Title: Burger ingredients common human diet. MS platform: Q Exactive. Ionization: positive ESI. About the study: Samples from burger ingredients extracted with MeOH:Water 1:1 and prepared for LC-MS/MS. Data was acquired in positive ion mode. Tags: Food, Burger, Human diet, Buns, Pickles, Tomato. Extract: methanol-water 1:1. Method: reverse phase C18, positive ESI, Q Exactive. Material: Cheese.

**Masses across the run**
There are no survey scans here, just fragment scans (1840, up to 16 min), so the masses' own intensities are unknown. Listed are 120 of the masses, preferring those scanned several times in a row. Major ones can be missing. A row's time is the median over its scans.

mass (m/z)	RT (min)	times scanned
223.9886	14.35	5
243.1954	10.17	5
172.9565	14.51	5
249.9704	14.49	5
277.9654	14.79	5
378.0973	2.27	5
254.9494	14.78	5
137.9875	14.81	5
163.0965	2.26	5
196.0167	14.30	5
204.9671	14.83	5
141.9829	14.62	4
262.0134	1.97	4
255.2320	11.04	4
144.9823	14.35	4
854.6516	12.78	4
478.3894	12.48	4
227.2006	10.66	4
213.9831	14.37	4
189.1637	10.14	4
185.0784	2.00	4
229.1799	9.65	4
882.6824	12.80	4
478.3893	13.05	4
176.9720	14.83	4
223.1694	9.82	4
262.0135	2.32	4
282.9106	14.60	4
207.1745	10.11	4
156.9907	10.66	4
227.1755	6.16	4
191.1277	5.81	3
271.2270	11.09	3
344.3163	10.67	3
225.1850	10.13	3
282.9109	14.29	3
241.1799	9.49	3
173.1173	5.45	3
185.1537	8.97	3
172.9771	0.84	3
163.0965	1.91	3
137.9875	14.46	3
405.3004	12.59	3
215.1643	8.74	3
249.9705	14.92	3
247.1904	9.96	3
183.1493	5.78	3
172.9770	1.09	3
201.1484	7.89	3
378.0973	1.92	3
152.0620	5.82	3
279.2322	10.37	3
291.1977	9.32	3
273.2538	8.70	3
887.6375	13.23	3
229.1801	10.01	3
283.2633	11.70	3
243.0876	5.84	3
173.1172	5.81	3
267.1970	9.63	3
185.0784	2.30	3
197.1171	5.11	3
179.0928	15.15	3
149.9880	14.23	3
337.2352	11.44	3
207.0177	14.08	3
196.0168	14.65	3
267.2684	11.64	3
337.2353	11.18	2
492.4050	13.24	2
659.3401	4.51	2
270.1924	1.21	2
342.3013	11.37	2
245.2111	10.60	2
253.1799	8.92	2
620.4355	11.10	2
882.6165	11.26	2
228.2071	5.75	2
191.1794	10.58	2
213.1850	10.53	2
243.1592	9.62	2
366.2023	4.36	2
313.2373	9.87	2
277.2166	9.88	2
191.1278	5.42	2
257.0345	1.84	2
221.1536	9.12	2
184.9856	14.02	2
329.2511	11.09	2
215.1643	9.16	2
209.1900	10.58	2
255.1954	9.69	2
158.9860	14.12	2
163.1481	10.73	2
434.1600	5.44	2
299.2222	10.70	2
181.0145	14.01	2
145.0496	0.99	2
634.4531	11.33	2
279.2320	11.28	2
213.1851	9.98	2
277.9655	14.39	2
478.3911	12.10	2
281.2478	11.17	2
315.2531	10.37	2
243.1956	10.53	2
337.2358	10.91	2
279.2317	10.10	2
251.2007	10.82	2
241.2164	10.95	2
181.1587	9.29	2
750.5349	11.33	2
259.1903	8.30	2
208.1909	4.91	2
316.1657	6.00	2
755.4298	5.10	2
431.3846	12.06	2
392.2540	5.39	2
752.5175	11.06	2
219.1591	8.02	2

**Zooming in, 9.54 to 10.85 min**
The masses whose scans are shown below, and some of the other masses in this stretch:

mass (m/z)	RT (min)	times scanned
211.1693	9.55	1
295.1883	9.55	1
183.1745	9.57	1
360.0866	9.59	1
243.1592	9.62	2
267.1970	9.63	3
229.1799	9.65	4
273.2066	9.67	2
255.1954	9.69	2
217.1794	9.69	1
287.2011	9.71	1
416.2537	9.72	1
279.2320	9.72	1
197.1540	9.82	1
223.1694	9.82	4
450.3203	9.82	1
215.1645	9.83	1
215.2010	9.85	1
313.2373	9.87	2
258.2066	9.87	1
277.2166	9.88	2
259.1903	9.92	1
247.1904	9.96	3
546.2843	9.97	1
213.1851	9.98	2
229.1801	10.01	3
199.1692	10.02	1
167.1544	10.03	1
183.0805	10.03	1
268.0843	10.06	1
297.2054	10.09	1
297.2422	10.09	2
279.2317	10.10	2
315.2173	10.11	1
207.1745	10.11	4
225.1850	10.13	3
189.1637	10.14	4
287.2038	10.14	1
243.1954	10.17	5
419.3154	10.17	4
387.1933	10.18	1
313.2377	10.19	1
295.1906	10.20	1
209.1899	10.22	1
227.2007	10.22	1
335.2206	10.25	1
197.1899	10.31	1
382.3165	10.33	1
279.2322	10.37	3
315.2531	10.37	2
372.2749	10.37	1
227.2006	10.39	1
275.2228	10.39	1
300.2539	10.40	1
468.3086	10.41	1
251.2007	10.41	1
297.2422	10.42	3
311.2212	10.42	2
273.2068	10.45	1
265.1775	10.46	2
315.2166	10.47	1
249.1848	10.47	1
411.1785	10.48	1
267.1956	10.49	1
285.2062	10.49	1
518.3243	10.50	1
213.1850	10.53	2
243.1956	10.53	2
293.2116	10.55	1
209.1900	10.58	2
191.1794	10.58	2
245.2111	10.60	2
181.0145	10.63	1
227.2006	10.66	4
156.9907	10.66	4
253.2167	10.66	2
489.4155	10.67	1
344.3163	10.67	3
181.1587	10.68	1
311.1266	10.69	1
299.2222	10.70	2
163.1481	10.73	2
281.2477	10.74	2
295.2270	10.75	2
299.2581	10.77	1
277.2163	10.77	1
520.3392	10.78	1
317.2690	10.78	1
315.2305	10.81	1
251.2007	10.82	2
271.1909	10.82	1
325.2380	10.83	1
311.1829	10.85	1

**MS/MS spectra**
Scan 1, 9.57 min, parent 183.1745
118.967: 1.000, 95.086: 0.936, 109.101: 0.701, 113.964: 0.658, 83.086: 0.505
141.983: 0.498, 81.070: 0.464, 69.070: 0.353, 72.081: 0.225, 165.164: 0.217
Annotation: Likely formula C12H22O ([M+H]+, ion C12H23O+). (p = 0.71).
Peaks: 165.164: C12H21+ (loss of H2O); 109.101: C8H13+ (loss of C4H10O); 95.086: C7H11+ (loss of C5H12O); 83.086: C6H11+; 81.070: C6H9+; 69.070: C5H9+

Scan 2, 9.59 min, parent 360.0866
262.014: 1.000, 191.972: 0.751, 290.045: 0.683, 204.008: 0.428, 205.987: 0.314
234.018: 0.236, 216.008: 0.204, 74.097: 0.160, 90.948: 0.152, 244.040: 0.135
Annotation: Probably not a sample metabolite as such: iron adduct ion, FeC14H24O7+. (p = 0.85)

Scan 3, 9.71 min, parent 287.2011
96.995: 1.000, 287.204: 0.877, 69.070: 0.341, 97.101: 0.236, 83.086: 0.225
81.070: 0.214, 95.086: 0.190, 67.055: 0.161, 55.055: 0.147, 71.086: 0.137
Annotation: Fragments with one fitting formula: 97.101 C7H13+, 95.086 C7H11+, 83.086 C6H11+, 81.070 C6H9+, 71.086 C5H11+, 69.070 C5H9+, 67.055 C5H7+, 55.055 C4H7+. Formula: undetermined. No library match.

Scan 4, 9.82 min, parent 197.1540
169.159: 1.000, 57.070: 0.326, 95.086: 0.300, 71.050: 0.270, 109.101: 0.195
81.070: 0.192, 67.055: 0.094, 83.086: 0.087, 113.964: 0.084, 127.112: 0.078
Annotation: [M+H-H2O]+ of C12H22O3; a weak lead is 5-oxododecanoic Acid, CCCCCCCC(=O)CCCC(=O)O or something close to it. (p = 0.51).
Peaks: 169.159: C11H21O+ (loss of CO); 127.112: C8H15O+ (loss of C4H6O); 109.101: C8H13+ (loss of C4H8O2); 95.086: C7H11+; 83.086: C6H11+; 81.070: C6H9+; 71.050: C4H7O+; 67.055: C5H7+; 57.070: C4H9+
Possible structures for C12H22O3 [M+H-H2O]+ (probability): 5-oxododecanoic Acid, CCCCCCCC(=O)CCCC(=O)O: 0.25; 4-keto lauric acid, CCCCCCCCC(=O)CCC(=O)O: 0.03; none of these: 0.72

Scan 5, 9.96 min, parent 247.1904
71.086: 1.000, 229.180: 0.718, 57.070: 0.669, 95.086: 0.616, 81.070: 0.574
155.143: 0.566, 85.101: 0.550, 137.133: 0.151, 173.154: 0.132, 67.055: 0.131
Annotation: Probably MG 10:0, C13H26O4, as [M+H]+. (p = 0.85).
Peaks: 229.180: C13H25O3+ (loss of H2O); 173.154: C10H21O2+ (loss of C3H6O2); 155.143: C10H19O+ (loss of C3H8O3); 137.133: C10H17+; 95.086: C7H11+; 85.101: C6H13+; 81.070: C6H9+; 71.086: C5H11+; 67.055: C5H7+; 57.070: C4H9+

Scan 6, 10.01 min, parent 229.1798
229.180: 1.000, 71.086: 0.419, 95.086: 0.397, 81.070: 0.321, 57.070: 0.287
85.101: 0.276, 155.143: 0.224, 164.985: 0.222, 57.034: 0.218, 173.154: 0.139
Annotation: Elutes with scan 5, and together they fit one molecule, C13H26O4, as [M+H]+ there and [M+H-H2O]+ here. The ion is then C13H25O3+.
Peaks: 229.180: C13H25O3+ precursor; 173.154: C10H21O2+ (loss of C3H4O); 155.143: C10H19O+ (loss of C3H6O2); 95.086: C7H11+; 85.101: C6H13+; 81.070: C6H9+; 71.086: C5H11+; 57.070: C4H9+; 57.034: C3H5O+

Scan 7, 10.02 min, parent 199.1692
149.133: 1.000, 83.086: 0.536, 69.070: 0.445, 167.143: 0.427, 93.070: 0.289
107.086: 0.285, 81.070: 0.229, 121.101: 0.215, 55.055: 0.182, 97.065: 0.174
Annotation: Composition C12H23O2+; not identified further. (p = 1.00).
Peaks: 167.143: C11H19O+ (loss of CH4O); 149.133: C11H17+; 121.101: C9H13+; 107.086: C8H11+; 97.065: C6H9O+; 93.070: C7H9+; 83.086: C6H11+; 81.070: C6H9+; 69.070: C5H9+; 55.055: C4H7+

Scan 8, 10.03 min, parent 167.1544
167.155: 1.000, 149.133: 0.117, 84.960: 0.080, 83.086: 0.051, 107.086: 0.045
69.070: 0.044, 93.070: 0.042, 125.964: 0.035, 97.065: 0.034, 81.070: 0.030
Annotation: Tentative composition C10H19N2+. The call may need more than this one scan. (p = 0.83).
Peaks: 167.155: C10H19N2+ precursor; 107.086: C8H11+ (loss of C2H8N2); 93.070: C7H9+ (loss of C3H10N2); 83.086: C6H11+ (loss of C4H8N2); 81.070: C6H9+ (loss of C4H10N2); 69.070: C5H9+ (loss of C5H10N2)

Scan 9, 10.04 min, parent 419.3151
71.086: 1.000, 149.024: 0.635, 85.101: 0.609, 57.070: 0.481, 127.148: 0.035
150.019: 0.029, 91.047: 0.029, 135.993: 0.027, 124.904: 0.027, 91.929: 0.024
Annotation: Formula C26H42O4 ([M+H]+), rings plus double bonds: 6. No structure assigned.
Peaks: 149.024: C8H5O3+; 85.101: C6H13+; 71.086: C5H11+; 57.070: C4H9+

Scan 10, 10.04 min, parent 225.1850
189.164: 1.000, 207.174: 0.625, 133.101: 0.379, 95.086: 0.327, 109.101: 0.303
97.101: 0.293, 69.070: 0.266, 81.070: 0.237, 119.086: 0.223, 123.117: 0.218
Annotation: Level 3: related to the [M+H-H2O]+ ion of 12-Hydroxy lauric acid, O=C(O)CCCCCCCCCCCO, with +C2H2 (+26.0157 Da). (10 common, 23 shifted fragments) Ion formula C14H25O2+. Likely change: C2H2 more (two carbons and a double bond). Treat the relationship as a lead only.
Peaks: 207.174: C14H23O+ (loss of H2O); 189.164: C14H21+ (loss of 2 H2O); 123.117: C9H15+; 119.086: C9H11+; 109.101: C8H13+; 97.101: C7H13+; 95.086: C7H11+; 81.070: C6H9+; 69.070: C5H9+

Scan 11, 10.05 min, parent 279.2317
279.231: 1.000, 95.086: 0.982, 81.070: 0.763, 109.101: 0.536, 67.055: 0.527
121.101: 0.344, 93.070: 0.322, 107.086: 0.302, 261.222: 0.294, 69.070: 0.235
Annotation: Composition C18H31O2+; not identified further. (p = 1.00). Class: Fatty Acyls.
Peaks: 279.231: C18H31O2+ precursor; 261.222: C18H29O+ (loss of H2O); 121.101: C9H13+; 109.101: C8H13+; 107.086: C8H11+; 95.086: C7H11+; 93.070: C7H9+; 81.070: C6H9+; 69.070: C5H9+; 67.055: C5H7+

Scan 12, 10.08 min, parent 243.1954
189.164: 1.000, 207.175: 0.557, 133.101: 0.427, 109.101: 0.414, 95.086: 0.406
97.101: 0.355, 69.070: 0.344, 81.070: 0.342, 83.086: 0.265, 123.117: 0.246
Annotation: Composition C14H27O3+; not identified further. (p = 1.00).
Peaks: 207.175: C14H23O+ (loss of 2 H2O); 189.164: C14H21+ (loss of 3 H2O); 133.101: C10H13+; 123.117: C9H15+; 109.101: C8H13+; 97.101: C7H13+; 95.086: C7H11+; 83.086: C6H11+; 81.070: C6H9+; 69.070: C5H9+

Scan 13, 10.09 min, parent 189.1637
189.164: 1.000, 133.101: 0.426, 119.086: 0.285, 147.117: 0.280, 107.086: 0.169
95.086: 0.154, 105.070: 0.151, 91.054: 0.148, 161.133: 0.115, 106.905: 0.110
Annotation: Composition C14H21+; not identified further. (p = 1.00).
Peaks: 189.164: C14H21+ precursor; 161.133: C12H17+ (loss of C2H4); 147.117: C11H15+ (loss of C3H6); 133.101: C10H13+ (loss of C4H8); 119.086: C9H11+ (loss of C5H10); 107.086: C8H11+ (loss of C6H10); 105.070: C8H9+ (loss of C6H12); 95.086: C7H11+ (loss of C7H10); 91.054: C7H7+ (loss of C7H14)

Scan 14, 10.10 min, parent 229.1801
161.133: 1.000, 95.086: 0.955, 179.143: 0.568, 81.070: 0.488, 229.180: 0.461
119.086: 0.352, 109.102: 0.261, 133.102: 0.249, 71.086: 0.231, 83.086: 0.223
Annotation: Appears at about the same time as scan 5, and the two masses fit one molecule, C13H26O4, as [M+H]+ there and [M+H-H2O]+ here. That would make the ion C13H25O3+.
Peaks: 229.180: C13H25O3+ precursor; 179.143: C12H19O+; 161.133: C12H17+; 133.102: C10H13+; 119.086: C9H11+; 109.102: C8H13+; 95.086: C7H11+; 83.086: C6H11+; 81.070: C6H9+; 71.086: C5H11+

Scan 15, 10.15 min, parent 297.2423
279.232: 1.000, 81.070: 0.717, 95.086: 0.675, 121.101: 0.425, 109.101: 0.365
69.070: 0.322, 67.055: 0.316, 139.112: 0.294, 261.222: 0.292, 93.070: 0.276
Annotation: Composition C18H33O3+; not identified further. (p = 1.00).
Peaks: 279.232: C18H31O2+ (loss of H2O); 261.222: C18H29O+ (loss of 2 H2O); 139.112: C9H15O+; 121.101: C9H13+; 109.101: C8H13+; 95.086: C7H11+; 93.070: C7H9+; 81.070: C6H9+; 69.070: C5H9+; 67.055: C5H7+

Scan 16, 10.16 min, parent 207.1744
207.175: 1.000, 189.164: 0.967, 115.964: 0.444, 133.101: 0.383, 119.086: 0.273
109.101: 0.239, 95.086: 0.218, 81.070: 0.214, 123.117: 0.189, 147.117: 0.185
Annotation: Composition C14H23O+; not identified further. (p = 1.00).
Peaks: 207.175: C14H23O+ precursor; 189.164: C14H21+ (loss of H2O); 147.117: C11H15+ (loss of C3H8O); 133.101: C10H13+ (loss of C4H10O); 123.117: C9H15+ (loss of C5H8O); 119.086: C9H11+ (loss of C5H12O); 109.101: C8H13+ (loss of C6H10O); 95.086: C7H11+; 81.070: C6H9+

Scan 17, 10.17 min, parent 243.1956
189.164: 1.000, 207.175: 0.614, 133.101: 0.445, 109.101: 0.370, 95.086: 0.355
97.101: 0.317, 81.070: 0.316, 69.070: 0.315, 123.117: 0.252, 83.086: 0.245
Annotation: Composition C14H27O3+; not identified further. (p = 1.00).
Peaks: 207.175: C14H23O+ (loss of 2 H2O); 189.164: C14H21+ (loss of 3 H2O); 133.101: C10H13+; 123.117: C9H15+; 109.101: C8H13+; 97.101: C7H13+; 95.086: C7H11+; 83.086: C6H11+; 81.070: C6H9+; 69.070: C5H9+

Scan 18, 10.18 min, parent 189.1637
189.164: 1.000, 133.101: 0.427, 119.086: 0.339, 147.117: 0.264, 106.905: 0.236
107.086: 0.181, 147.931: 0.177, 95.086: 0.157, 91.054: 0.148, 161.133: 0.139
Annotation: Composition C14H21+; not identified further. (p = 1.00).
Peaks: 189.164: C14H21+ precursor; 161.133: C12H17+ (loss of C2H4); 147.117: C11H15+ (loss of C3H6); 133.101: C10H13+ (loss of C4H8); 119.086: C9H11+ (loss of C5H10); 107.086: C8H11+ (loss of C6H10); 95.086: C7H11+ (loss of C7H10); 91.054: C7H7+ (loss of C7H14)

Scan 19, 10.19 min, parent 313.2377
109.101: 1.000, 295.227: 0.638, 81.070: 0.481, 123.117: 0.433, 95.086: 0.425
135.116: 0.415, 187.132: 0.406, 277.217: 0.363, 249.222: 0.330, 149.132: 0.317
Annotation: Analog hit: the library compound | O=C(O)CCCCCCCCCCC(=O)CCCCC(=O)O | [M+H]+ | delta -1.9793 | +CH2 -O. (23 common, 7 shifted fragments) Ion C18H33O4+, neutral C18H32O4. The link is tentative.
Peaks: 295.227: C18H31O3+ (loss of H2O); 277.217: C18H29O2+ (loss of 2 H2O); 249.222: C17H29O+ (loss of CH2O2 + H2O); 149.132: C11H17+; 135.116: C10H15+; 123.117: C9H15+; 109.101: C8H13+; 95.086: C7H11+; 81.070: C6H9+

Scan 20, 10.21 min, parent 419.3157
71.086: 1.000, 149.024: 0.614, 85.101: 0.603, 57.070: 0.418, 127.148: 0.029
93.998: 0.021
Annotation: Formula C26H42O4 ([M+H]+), rings plus double bonds: 6. No structure assigned.
Peaks: 149.024: C8H5O3+; 85.101: C6H13+; 71.086: C5H11+; 57.070: C4H9+

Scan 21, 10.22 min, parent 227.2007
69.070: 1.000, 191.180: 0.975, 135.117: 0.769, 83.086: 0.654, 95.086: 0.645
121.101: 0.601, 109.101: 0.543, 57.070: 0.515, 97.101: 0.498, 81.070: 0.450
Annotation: Composition C14H27O2+; not identified further. (p = 1.00).
Peaks: 191.180: C14H23+ (loss of 2 H2O); 121.101: C9H13+; 109.101: C8H13+; 97.101: C7H13+; 95.086: C7H11+; 83.086: C6H11+; 81.070: C6H9+; 69.070: C5H9+; 57.070: C4H9+

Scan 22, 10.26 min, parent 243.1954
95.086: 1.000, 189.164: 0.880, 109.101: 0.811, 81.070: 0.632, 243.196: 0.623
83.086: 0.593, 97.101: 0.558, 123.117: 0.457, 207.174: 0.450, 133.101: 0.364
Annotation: Composition C14H27O3+; not identified further. (p = 1.00).
Peaks: 243.196: C14H27O3+ precursor; 207.174: C14H23O+ (loss of 2 H2O); 189.164: C14H21+ (loss of 3 H2O); 133.101: C10H13+; 123.117: C9H15+; 109.101: C8H13+; 97.101: C7H13+; 95.086: C7H11+; 83.086: C6H11+; 81.070: C6H9+

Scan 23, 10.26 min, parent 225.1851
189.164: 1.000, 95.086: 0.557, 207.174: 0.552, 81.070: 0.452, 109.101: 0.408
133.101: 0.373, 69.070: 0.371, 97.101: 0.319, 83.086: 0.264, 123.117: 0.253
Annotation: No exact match. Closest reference: 5-hydroxyculmorin, CC1(C)C(O)CCC2(C)C3C(O)CC2(C)C(O)C31 ([M+H-H2O]+ 237.1849), shifted by -12.0000 (-C). (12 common, 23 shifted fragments) Ion formula C14H25O2+. Treat the relationship as a lead only.
Peaks: 207.174: C14H23O+ (loss of H2O); 189.164: C14H21+ (loss of 2 H2O); 123.117: C9H15+; 109.101: C8H13+; 97.101: C7H13+; 95.086: C7H11+; 83.086: C6H11+; 81.070: C6H9+; 69.070: C5H9+

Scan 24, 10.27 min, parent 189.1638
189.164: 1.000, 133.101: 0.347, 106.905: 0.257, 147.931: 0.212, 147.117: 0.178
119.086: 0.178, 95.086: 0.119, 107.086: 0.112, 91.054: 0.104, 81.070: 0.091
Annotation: Composition C14H21+; not identified further. (p = 1.00).
Peaks: 189.164: C14H21+ precursor; 147.117: C11H15+ (loss of C3H6); 133.101: C10H13+ (loss of C4H8); 119.086: C9H11+ (loss of C5H10); 107.086: C8H11+ (loss of C6H10); 95.086: C7H11+ (loss of C7H10); 91.054: C7H7+ (loss of C7H14); 81.070: C6H9+

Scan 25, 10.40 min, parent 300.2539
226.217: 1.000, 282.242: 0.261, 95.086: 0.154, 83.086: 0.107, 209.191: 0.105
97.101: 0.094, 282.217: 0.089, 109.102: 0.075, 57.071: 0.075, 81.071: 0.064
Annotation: Likely formula C17H33NO3 ([M+H]+, ion C17H34NO3+). (p = 0.80).
Peaks: 226.217: C14H28NO+ (loss of C3H6O2); 209.191: C14H25O+ (loss of C3H9NO2); 109.102: C8H13+; 97.101: C7H13+; 95.086: C7H11+; 83.086: C6H11+; 81.071: C6H9+; 57.071: C4H9+
Possible structures for C17H33NO3 [M+H]+ (probability): CCC(=O)NCCCCCCCCCCCCCC(=O)O (in silico): 0.13; none of these: 0.87

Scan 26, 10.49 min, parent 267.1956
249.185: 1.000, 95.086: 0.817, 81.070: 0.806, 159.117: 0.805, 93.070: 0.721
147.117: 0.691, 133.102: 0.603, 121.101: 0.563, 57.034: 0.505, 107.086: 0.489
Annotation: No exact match. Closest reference: FA 18:2;O3 ([M+H-2H2O]+ 293.2111), shifted by -26.0157 (-C2H2). 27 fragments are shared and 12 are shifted. That gives C16H27O3+. Treat the relationship as a lead only.
Peaks: 249.185: C16H25O2+ (loss of H2O); 147.117: C11H15+; 133.102: C10H13+; 121.101: C9H13+; 107.086: C8H11+; 95.086: C7H11+; 93.070: C7H9+; 81.070: C6H9+

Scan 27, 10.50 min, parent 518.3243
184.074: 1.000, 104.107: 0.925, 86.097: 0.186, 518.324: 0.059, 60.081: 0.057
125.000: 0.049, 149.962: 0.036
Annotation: lysophosphatidylcholine; LPC 18:3; C26H48NO7P; [M+H]+. The chain is known only by its carbons and double bonds.
Peaks: 518.324: C26H49NO7P+ precursor; 184.074: C5H15NO4P+; 125.000: C2H6O4P+; 104.107: C5H14NO+; 86.097: C5H12N+; 60.081: C3H10N+

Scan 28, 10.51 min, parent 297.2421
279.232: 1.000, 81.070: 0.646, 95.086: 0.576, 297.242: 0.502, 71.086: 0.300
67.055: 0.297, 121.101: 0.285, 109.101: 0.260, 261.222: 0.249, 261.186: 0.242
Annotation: Composition C18H33O3+; not identified further. (p = 1.00).
Peaks: 297.242: C18H33O3+ precursor; 279.232: C18H31O2+ (loss of H2O); 261.222: C18H29O+ (loss of 2 H2O); 121.101: C9H13+; 109.101: C8H13+; 95.086: C7H11+; 81.070: C6H9+; 71.086: C5H11+; 67.055: C5H7+

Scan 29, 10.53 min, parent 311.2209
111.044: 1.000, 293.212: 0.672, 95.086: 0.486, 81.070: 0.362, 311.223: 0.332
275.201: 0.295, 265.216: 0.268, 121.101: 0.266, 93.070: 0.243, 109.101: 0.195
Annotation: Composition C18H31O4+; not identified further. (p = 1.00).
Peaks: 311.223: C18H31O4+ precursor; 293.212: C18H29O3+ (loss of H2O); 275.201: C18H27O2+ (loss of 2 H2O); 265.216: C17H29O2+ (loss of CH2O2); 121.101: C9H13+; 111.044: C6H7O2+; 109.101: C8H13+; 95.086: C7H11+; 93.070: C7H9+; 81.070: C6H9+

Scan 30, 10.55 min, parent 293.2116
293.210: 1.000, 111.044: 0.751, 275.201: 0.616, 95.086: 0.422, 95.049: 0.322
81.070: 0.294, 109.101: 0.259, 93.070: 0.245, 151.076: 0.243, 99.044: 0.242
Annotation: Composition C18H29O3+; not identified further. (p = 0.99).
Peaks: 293.210: C18H29O3+ precursor; 275.201: C18H27O2+ (loss of H2O); 151.076: C9H11O2+; 111.044: C6H7O2+; 109.101: C8H13+; 99.044: C5H7O2+; 95.086: C7H11+; 95.049: C6H7O+; 93.070: C7H9+; 81.070: C6H9+

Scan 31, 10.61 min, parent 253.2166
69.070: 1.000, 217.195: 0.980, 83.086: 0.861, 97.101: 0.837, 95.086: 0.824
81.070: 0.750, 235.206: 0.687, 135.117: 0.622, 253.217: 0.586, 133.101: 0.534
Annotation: Composition C16H29O2+; not identified further. (p = 1.00).
Peaks: 253.217: C16H29O2+ precursor; 235.206: C16H27O+ (loss of H2O); 217.195: C16H25+ (loss of 2 H2O); 135.117: C10H15+; 133.101: C10H13+; 97.101: C7H13+; 95.086: C7H11+; 83.086: C6H11+; 81.070: C6H9+; 69.070: C5H9+

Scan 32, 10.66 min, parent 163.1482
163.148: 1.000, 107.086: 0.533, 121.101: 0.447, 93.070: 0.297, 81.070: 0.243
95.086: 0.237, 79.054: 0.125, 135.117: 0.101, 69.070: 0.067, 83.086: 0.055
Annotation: Composition C12H19+; not identified further. (p = 0.99).
Peaks: 163.148: C12H19+ precursor; 135.117: C10H15+ (loss of C2H4); 121.101: C9H13+ (loss of C3H6); 107.086: C8H11+ (loss of C4H8); 95.086: C7H11+ (loss of C5H8); 93.070: C7H9+ (loss of C5H10); 83.086: C6H11+ (loss of C6H8); 81.070: C6H9+ (loss of C6H10); 79.054: C6H7+ (loss of C6H12); 69.070: C5H9+ (loss of C7H10)

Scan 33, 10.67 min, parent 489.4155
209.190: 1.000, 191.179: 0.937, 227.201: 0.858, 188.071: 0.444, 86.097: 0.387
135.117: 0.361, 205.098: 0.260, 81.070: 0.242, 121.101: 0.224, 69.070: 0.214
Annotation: Fragments with one fitting formula: 135.117 C10H15+, 121.101 C9H13+, 86.097 C5H12N+, 81.070 C6H9+, 69.070 C5H9+. Commonly read as 86.097 (leucine or isoleucine immonium), though other structures fit. Candidate ion formulas, none certain: C29H53N4O2+ 0.09. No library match.

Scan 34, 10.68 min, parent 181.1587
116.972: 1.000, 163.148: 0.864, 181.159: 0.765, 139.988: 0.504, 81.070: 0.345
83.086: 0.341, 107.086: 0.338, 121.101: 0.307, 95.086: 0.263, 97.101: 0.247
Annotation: Composition C12H21O+; not identified further. (p = 1.00).
Peaks: 181.159: C12H21O+ precursor; 163.148: C12H19+ (loss of H2O); 121.101: C9H13+ (loss of C3H8O); 107.086: C8H11+ (loss of C4H10O); 97.101: C7H13+ (loss of C5H8O); 95.086: C7H11+ (loss of C5H10O); 83.086: C6H11+ (loss of C6H10O); 81.070: C6H9+

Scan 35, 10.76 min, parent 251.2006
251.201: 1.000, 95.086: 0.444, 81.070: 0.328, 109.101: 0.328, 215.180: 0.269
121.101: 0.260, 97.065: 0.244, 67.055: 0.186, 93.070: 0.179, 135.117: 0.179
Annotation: Composition C16H27O2+; not identified further. (p = 1.00).
Peaks: 251.201: C16H27O2+ precursor; 215.180: C16H23+ (loss of 2 H2O); 135.117: C10H15+; 121.101: C9H13+; 109.101: C8H13+; 97.065: C6H9O+; 95.086: C7H11+; 93.070: C7H9+; 81.070: C6H9+; 67.055: C5H7+

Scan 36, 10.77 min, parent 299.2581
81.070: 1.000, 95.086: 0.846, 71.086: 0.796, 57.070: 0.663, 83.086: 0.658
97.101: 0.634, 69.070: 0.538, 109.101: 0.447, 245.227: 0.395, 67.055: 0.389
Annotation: Likely formula C18H34O3 ([M+H]+, ion C18H35O3+). (p = 0.84). Class: Fatty Acyls.
Peaks: 245.227: C18H29+ (loss of 3 H2O); 109.101: C8H13+; 97.101: C7H13+; 95.086: C7H11+; 83.086: C6H11+; 81.070: C6H9+; 71.086: C5H11+; 69.070: C5H9+; 67.055: C5H7+; 57.070: C4H9+
Possible structures for C18H34O3 [M+H]+ (probability): 9-Oxooctadecanoic acid, CCCCCCCCCC(=O)CCCCCCCC(=O)O: 0.46; 10-Oxooctadecanoic acid, CCCCCCCCC(=O)CCCCCCCCC(=O)O: 0.05; FA 18:1+1O, CCCCCCCCC1OC1CCCCCCCC(=O)O: 0.04; none of these: 0.45

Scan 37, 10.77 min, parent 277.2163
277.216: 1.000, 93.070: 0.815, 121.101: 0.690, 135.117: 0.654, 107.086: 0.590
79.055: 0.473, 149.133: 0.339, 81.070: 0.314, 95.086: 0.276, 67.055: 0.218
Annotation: Composition C18H29O2+; not identified further. (p = 1.00).
Peaks: 277.216: C18H29O2+ precursor; 149.133: C11H17+; 135.117: C10H15+; 121.101: C9H13+; 107.086: C8H11+; 95.086: C7H11+; 93.070: C7H9+; 81.070: C6H9+; 79.055: C6H7+; 67.055: C5H7+

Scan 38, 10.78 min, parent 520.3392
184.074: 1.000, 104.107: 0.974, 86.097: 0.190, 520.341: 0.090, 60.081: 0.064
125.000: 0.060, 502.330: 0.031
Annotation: lysophosphatidylcholine; LPC 18:2; C26H50NO7P; [M+H]+.
Peaks: 520.341: C26H51NO7P+ precursor; 184.074: C5H15NO4P+; 125.000: C2H6O4P+; 104.107: C5H14NO+; 86.097: C5H12N+; 60.081: C3H10N+

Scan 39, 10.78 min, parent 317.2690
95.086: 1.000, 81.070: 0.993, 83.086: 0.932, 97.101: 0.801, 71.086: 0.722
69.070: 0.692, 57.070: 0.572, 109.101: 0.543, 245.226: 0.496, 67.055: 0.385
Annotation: [M+H]+ of C18H36O4. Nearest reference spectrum 9,10-Dihydroxystearic acid, CCCCCCCCC(O)C(O)CCCCCCCC(=O)O; the fit is partial, so an isomer is as likely. Chain isomers are possible. Class: Lipids and lipid-like molecules > Fatty Acyls.
Peaks: 109.101: C8H13+; 97.101: C7H13+; 95.086: C7H11+; 83.086: C6H11+; 81.070: C6H9+; 71.086: C5H11+; 69.070: C5H9+; 67.055: C5H7+; 57.070: C4H9+

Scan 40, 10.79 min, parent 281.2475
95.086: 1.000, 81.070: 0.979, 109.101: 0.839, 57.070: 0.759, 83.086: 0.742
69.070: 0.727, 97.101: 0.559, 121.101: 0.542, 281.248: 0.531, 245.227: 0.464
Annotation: Elutes with scan 39, and together they fit one molecule, C18H36O4, as [M+H]+ there and [M+H-2H2O]+ here. So this ion is probably C18H33O2+.
Peaks: 281.248: C18H33O2+ precursor; 245.227: C18H29+ (loss of 2 H2O); 121.101: C9H13+; 109.101: C8H13+; 97.101: C7H13+; 95.086: C7H11+; 83.086: C6H11+; 81.070: C6H9+; 69.070: C5H9+; 57.070: C4H9+

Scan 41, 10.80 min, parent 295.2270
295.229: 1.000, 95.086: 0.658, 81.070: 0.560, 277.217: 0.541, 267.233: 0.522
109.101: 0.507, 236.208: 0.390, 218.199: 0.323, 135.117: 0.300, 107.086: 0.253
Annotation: Tentative: FA 18:3;O (C18H30O3, [M+H]+). Only the carbons, unsaturation and extra oxygens of the chain are known.
Peaks: 295.229: C18H31O3+ precursor; 277.217: C18H29O2+ (loss of H2O); 135.117: C10H15+; 109.101: C8H13+; 107.086: C8H11+; 95.086: C7H11+; 81.070: C6H9+

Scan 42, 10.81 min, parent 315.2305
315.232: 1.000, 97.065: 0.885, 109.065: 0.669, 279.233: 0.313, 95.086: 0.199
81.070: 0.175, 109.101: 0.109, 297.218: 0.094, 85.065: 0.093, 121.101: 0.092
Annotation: Tentatively progesterone, CC(=O)C1CCC2C3CCC4=CC(=O)CCC4(C)C3CCC12C (C21H30O2, [M+H]+). (p = 0.52).
Peaks: 315.232: C21H31O2+ precursor; 121.101: C9H13+; 109.101: C8H13+; 109.065: C7H9O+; 97.065: C6H9O+; 95.086: C7H11+; 85.065: C5H9O+; 81.070: C6H9+
Possible structures for C21H30O2 [M+H]+ (probability): progesterone, CC(=O)C1CCC2C3CCC4=CC(=O)CCC4(C)C3CCC12C: 0.52; CC(=O)C1CCC2C1CCC1(C)C2CCC2=CC(=O)CCC21C: 0.16; CC(=O)C1CCC2C3CCC4=CC(=O)CCC4C3(C)CCC12C: 0.06; CC(=O)C1CCC2C3CCC4=CCC(=O)CC4(C)C3CCC12C: 0.04; none of these: 0.22

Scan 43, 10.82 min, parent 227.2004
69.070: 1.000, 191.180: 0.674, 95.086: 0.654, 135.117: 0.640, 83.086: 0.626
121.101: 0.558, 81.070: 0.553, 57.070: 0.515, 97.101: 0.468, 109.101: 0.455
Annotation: Composition C14H27O2+; not identified further. (p = 1.00).
Peaks: 191.180: C14H23+ (loss of 2 H2O); 121.101: C9H13+; 109.101: C8H13+; 97.101: C7H13+; 95.086: C7H11+; 83.086: C6H11+; 81.070: C6H9+; 69.070: C5H9+; 57.070: C4H9+

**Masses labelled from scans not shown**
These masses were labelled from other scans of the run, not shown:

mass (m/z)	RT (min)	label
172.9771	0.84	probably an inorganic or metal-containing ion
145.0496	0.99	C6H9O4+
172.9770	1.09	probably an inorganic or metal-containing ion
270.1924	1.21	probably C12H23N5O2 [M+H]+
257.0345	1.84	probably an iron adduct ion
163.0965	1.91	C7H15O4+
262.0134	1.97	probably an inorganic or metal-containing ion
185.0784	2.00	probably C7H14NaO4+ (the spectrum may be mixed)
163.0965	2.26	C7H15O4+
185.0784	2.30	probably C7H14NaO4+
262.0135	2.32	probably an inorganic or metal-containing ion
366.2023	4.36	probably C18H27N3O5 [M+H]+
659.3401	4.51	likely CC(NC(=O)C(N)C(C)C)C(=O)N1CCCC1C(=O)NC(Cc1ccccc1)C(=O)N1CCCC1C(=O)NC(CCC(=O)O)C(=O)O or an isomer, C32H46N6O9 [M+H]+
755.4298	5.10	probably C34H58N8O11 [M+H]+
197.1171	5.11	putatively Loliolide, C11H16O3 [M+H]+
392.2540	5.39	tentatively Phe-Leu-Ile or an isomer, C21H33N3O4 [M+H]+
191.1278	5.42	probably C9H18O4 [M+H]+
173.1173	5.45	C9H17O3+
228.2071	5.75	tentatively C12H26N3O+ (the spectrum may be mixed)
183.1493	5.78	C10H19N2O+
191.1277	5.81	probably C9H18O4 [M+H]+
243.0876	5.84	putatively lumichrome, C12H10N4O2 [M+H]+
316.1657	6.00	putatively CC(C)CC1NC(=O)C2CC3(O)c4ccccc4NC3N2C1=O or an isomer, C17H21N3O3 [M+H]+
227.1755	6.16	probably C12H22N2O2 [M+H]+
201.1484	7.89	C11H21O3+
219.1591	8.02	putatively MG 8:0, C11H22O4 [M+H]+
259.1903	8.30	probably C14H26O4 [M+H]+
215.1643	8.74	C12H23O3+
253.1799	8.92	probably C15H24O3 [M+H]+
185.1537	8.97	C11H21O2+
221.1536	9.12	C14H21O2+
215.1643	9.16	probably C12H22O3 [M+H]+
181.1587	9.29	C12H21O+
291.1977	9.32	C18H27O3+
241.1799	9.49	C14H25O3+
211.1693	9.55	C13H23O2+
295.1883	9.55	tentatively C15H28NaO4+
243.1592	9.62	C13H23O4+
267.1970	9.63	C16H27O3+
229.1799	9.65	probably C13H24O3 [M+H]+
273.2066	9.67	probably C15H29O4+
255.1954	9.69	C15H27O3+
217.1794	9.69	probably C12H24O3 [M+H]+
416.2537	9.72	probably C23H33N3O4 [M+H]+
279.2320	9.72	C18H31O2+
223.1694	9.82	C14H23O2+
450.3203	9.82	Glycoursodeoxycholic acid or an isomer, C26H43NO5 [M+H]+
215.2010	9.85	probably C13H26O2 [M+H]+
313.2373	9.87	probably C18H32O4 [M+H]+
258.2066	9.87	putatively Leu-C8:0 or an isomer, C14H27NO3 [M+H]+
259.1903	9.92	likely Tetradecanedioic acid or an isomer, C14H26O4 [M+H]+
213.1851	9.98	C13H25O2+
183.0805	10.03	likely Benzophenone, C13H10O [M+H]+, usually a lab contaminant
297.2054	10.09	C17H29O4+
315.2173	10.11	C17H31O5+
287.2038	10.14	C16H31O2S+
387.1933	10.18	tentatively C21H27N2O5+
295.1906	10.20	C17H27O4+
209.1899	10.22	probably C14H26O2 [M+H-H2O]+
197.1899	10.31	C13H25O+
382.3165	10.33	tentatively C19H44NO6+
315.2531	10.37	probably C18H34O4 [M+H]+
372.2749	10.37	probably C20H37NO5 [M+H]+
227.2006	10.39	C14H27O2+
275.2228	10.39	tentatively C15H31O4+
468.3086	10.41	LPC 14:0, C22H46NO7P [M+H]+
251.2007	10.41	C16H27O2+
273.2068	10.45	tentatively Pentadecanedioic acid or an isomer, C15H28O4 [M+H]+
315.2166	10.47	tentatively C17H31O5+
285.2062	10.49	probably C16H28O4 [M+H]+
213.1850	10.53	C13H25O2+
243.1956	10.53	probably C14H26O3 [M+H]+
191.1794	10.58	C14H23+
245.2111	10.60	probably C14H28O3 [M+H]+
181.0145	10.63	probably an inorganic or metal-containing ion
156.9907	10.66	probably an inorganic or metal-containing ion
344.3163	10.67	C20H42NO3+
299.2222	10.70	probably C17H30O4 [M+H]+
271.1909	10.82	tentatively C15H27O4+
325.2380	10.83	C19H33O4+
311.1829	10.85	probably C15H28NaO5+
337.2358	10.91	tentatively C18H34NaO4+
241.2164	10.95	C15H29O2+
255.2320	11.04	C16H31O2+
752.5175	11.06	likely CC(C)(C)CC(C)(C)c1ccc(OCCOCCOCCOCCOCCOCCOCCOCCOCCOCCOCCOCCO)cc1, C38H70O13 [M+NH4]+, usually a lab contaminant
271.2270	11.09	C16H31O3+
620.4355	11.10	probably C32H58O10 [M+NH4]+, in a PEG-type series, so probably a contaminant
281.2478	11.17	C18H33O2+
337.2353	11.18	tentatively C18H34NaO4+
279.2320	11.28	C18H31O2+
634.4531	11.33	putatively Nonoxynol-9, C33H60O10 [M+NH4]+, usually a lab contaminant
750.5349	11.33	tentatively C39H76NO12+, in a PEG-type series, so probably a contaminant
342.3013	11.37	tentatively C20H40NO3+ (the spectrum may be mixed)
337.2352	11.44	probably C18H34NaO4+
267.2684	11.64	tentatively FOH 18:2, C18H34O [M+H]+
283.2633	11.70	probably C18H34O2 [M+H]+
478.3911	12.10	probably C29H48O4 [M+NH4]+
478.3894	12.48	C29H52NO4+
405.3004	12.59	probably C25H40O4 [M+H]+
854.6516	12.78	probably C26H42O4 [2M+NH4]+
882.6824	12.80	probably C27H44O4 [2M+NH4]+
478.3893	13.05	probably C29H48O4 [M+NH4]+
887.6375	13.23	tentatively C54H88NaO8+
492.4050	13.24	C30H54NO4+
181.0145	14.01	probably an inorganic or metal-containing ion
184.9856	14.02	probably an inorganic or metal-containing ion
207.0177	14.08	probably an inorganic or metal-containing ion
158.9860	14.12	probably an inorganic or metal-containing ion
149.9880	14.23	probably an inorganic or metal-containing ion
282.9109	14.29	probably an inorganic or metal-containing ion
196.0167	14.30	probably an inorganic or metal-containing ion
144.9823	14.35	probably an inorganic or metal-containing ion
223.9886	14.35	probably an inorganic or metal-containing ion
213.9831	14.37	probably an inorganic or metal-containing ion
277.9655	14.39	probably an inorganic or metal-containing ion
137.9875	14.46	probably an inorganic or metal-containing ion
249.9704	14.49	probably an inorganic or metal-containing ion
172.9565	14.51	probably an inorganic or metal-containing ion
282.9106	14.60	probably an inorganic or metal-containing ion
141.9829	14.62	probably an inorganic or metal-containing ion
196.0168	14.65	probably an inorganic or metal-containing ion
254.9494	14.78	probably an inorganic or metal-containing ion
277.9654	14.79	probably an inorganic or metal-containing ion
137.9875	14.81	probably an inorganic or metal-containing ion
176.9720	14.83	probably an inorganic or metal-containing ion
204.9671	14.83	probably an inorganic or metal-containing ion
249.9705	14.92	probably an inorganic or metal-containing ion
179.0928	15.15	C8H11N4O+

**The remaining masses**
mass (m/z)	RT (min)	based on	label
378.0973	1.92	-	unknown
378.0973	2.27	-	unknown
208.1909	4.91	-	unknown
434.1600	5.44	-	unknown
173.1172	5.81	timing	probably [M+H-H2O]+ of the molecule that gives 191.1277 (C9H18O4)
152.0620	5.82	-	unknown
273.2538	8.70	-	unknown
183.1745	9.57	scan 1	probably C12H22O [M+H]+
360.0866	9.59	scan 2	probably an iron adduct ion
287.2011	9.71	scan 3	unknown
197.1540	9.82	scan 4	tentatively 5-oxododecanoic Acid or an isomer, C12H22O3 [M+H-H2O]+
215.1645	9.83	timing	probably [M+H]+ of the molecule that gives 197.1540 (tentatively 5-oxododecanoic Acid or an isomer)
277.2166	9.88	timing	probably [M+H-2H2O]+ of the molecule that gives 313.2373 (C18H32O4)
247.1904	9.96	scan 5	likely MG 10:0, C13H26O4 [M+H]+
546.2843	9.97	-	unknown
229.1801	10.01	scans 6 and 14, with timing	probably [M+H-H2O]+ of the molecule that gives 247.1904 (likely MG 10:0)
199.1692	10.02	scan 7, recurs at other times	C12H23O2+ (perhaps background, or a peak's tail)
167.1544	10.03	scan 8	tentatively C10H19N2+
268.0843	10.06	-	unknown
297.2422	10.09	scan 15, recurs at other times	C18H33O3+ (perhaps background, or a peak's tail)
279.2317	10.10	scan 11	C18H31O2+
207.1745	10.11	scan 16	C14H23O+
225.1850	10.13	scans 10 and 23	C14H25O2+
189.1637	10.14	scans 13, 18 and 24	C14H21+
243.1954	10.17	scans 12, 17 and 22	C14H27O3+
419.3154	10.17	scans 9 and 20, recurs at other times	probably C26H42O4 [M+H]+ (perhaps background, or a peak's tail)
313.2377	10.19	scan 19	probably C18H32O4 [M+H]+
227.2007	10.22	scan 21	C14H27O2+
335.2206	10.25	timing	probably [M+Na]+ of the molecule that gives 313.2377 (C18H32O4)
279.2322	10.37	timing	probably [M+H-2H2O]+ of the molecule that gives 315.2531 (C18H34O4)
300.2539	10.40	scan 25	probably C17H33NO3 [M+H]+
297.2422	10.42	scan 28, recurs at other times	C18H33O3+ (perhaps background, or a peak's tail)
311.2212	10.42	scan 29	C18H31O4+
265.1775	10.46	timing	probably [M+Na]+ of the molecule that gives 243.1956 (C14H26O3)
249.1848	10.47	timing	probably [M+H-2H2O]+ of the molecule that gives 285.2062 (C16H28O4)
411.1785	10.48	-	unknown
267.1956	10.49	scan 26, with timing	probably [M+H-H2O]+ of the molecule that gives 285.2062 (C16H28O4)
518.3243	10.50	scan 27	LPC 18:3, C26H48NO7P [M+H]+
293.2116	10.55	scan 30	C18H29O3+
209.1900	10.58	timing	probably [M+H-2H2O]+ of the molecule that gives 245.2111 (C14H28O3)
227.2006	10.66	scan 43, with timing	probably [M+H-H2O]+ of the molecule that gives 245.2111 (C14H28O3)
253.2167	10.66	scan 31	C16H29O2+
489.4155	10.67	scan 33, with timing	probably [2M+H]+ of the molecule that gives 245.2111 (C14H28O3)
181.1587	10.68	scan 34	C12H21O+
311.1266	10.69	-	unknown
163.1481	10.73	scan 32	C12H19+
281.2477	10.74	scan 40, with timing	probably [M+H-2H2O]+ of the molecule that gives 317.2690 (tentatively 9,10-Dihydroxystearic acid or an isomer)
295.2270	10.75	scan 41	tentatively FA 18:3;O or an isomer, C18H30O3 [M+H]+
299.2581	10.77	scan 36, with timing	probably [M+H-H2O]+ of the molecule that gives 317.2690 (tentatively 9,10-Dihydroxystearic acid or an isomer)
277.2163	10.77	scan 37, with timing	probably [M+H-H2O]+ of the molecule that gives 295.2270 (tentatively FA 18:3;O or an isomer)
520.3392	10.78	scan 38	LPC 18:2, C26H50NO7P [M+H]+
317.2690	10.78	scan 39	tentatively 9,10-Dihydroxystearic acid or an isomer, C18H36O4 [M+H]+
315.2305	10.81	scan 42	tentatively progesterone, C21H30O2 [M+H]+
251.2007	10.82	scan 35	C16H27O2+
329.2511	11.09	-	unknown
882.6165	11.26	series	probably an ethoxylated polymer, one of a series 44.026 Da apart in neutral mass
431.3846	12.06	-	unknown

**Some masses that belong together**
- At 5.81 min, 2 masses probably come from one molecule, C9H18O4: 191.1277 [M+H]+ and 173.1172 [M+H-H2O]+.
- At 9.82 min, 2 masses probably come from one molecule, tentatively 5-oxododecanoic Acid or an isomer (C12H22O3): 197.1540 [M+H-H2O]+ and 215.1645 [M+H]+.
- At 9.87 min, 2 masses probably come from one molecule, C18H32O4: 313.2373 [M+H]+ and 277.2166 [M+H-2H2O]+.
- At 9.96 min, 2 masses probably come from one molecule, likely MG 10:0 (C13H26O4): 247.1904 [M+H]+ and 229.1801 [M+H-H2O]+.
- At 10.19 min, 2 masses probably come from one molecule, C18H32O4: 313.2377 [M+H]+ and 335.2206 [M+Na]+.
- At 10.37 min, 2 masses probably come from one molecule, C18H34O4: 315.2531 [M+H]+ and 279.2322 [M+H-2H2O]+.
- At 10.49 min, 3 masses probably come from one molecule, C16H28O4: 285.2062 [M+H]+, 267.1956 [M+H-H2O]+ and 249.1848 [M+H-2H2O]+.
- At 10.53 min, 2 masses probably come from one molecule, C14H26O3: 243.1956 [M+H]+ and 265.1775 [M+Na]+.
- At 10.60 min, 4 masses probably come from one molecule, C14H28O3: 245.2111 [M+H]+, 227.2006 [M+H-H2O]+, 209.1900 [M+H-2H2O]+ and 489.4155 [2M+H]+.
- At 10.75 min, 2 masses probably come from one molecule, tentatively FA 18:3;O or an isomer (C18H30O3): 295.2270 [M+H]+ and 277.2163 [M+H-H2O]+.
- At 10.78 min, 3 masses probably come from one molecule, tentatively 9,10-Dihydroxystearic acid or an isomer (C18H36O4): 317.2690 [M+H]+, 299.2581 [M+H-H2O]+ and 281.2477 [M+H-2H2O]+.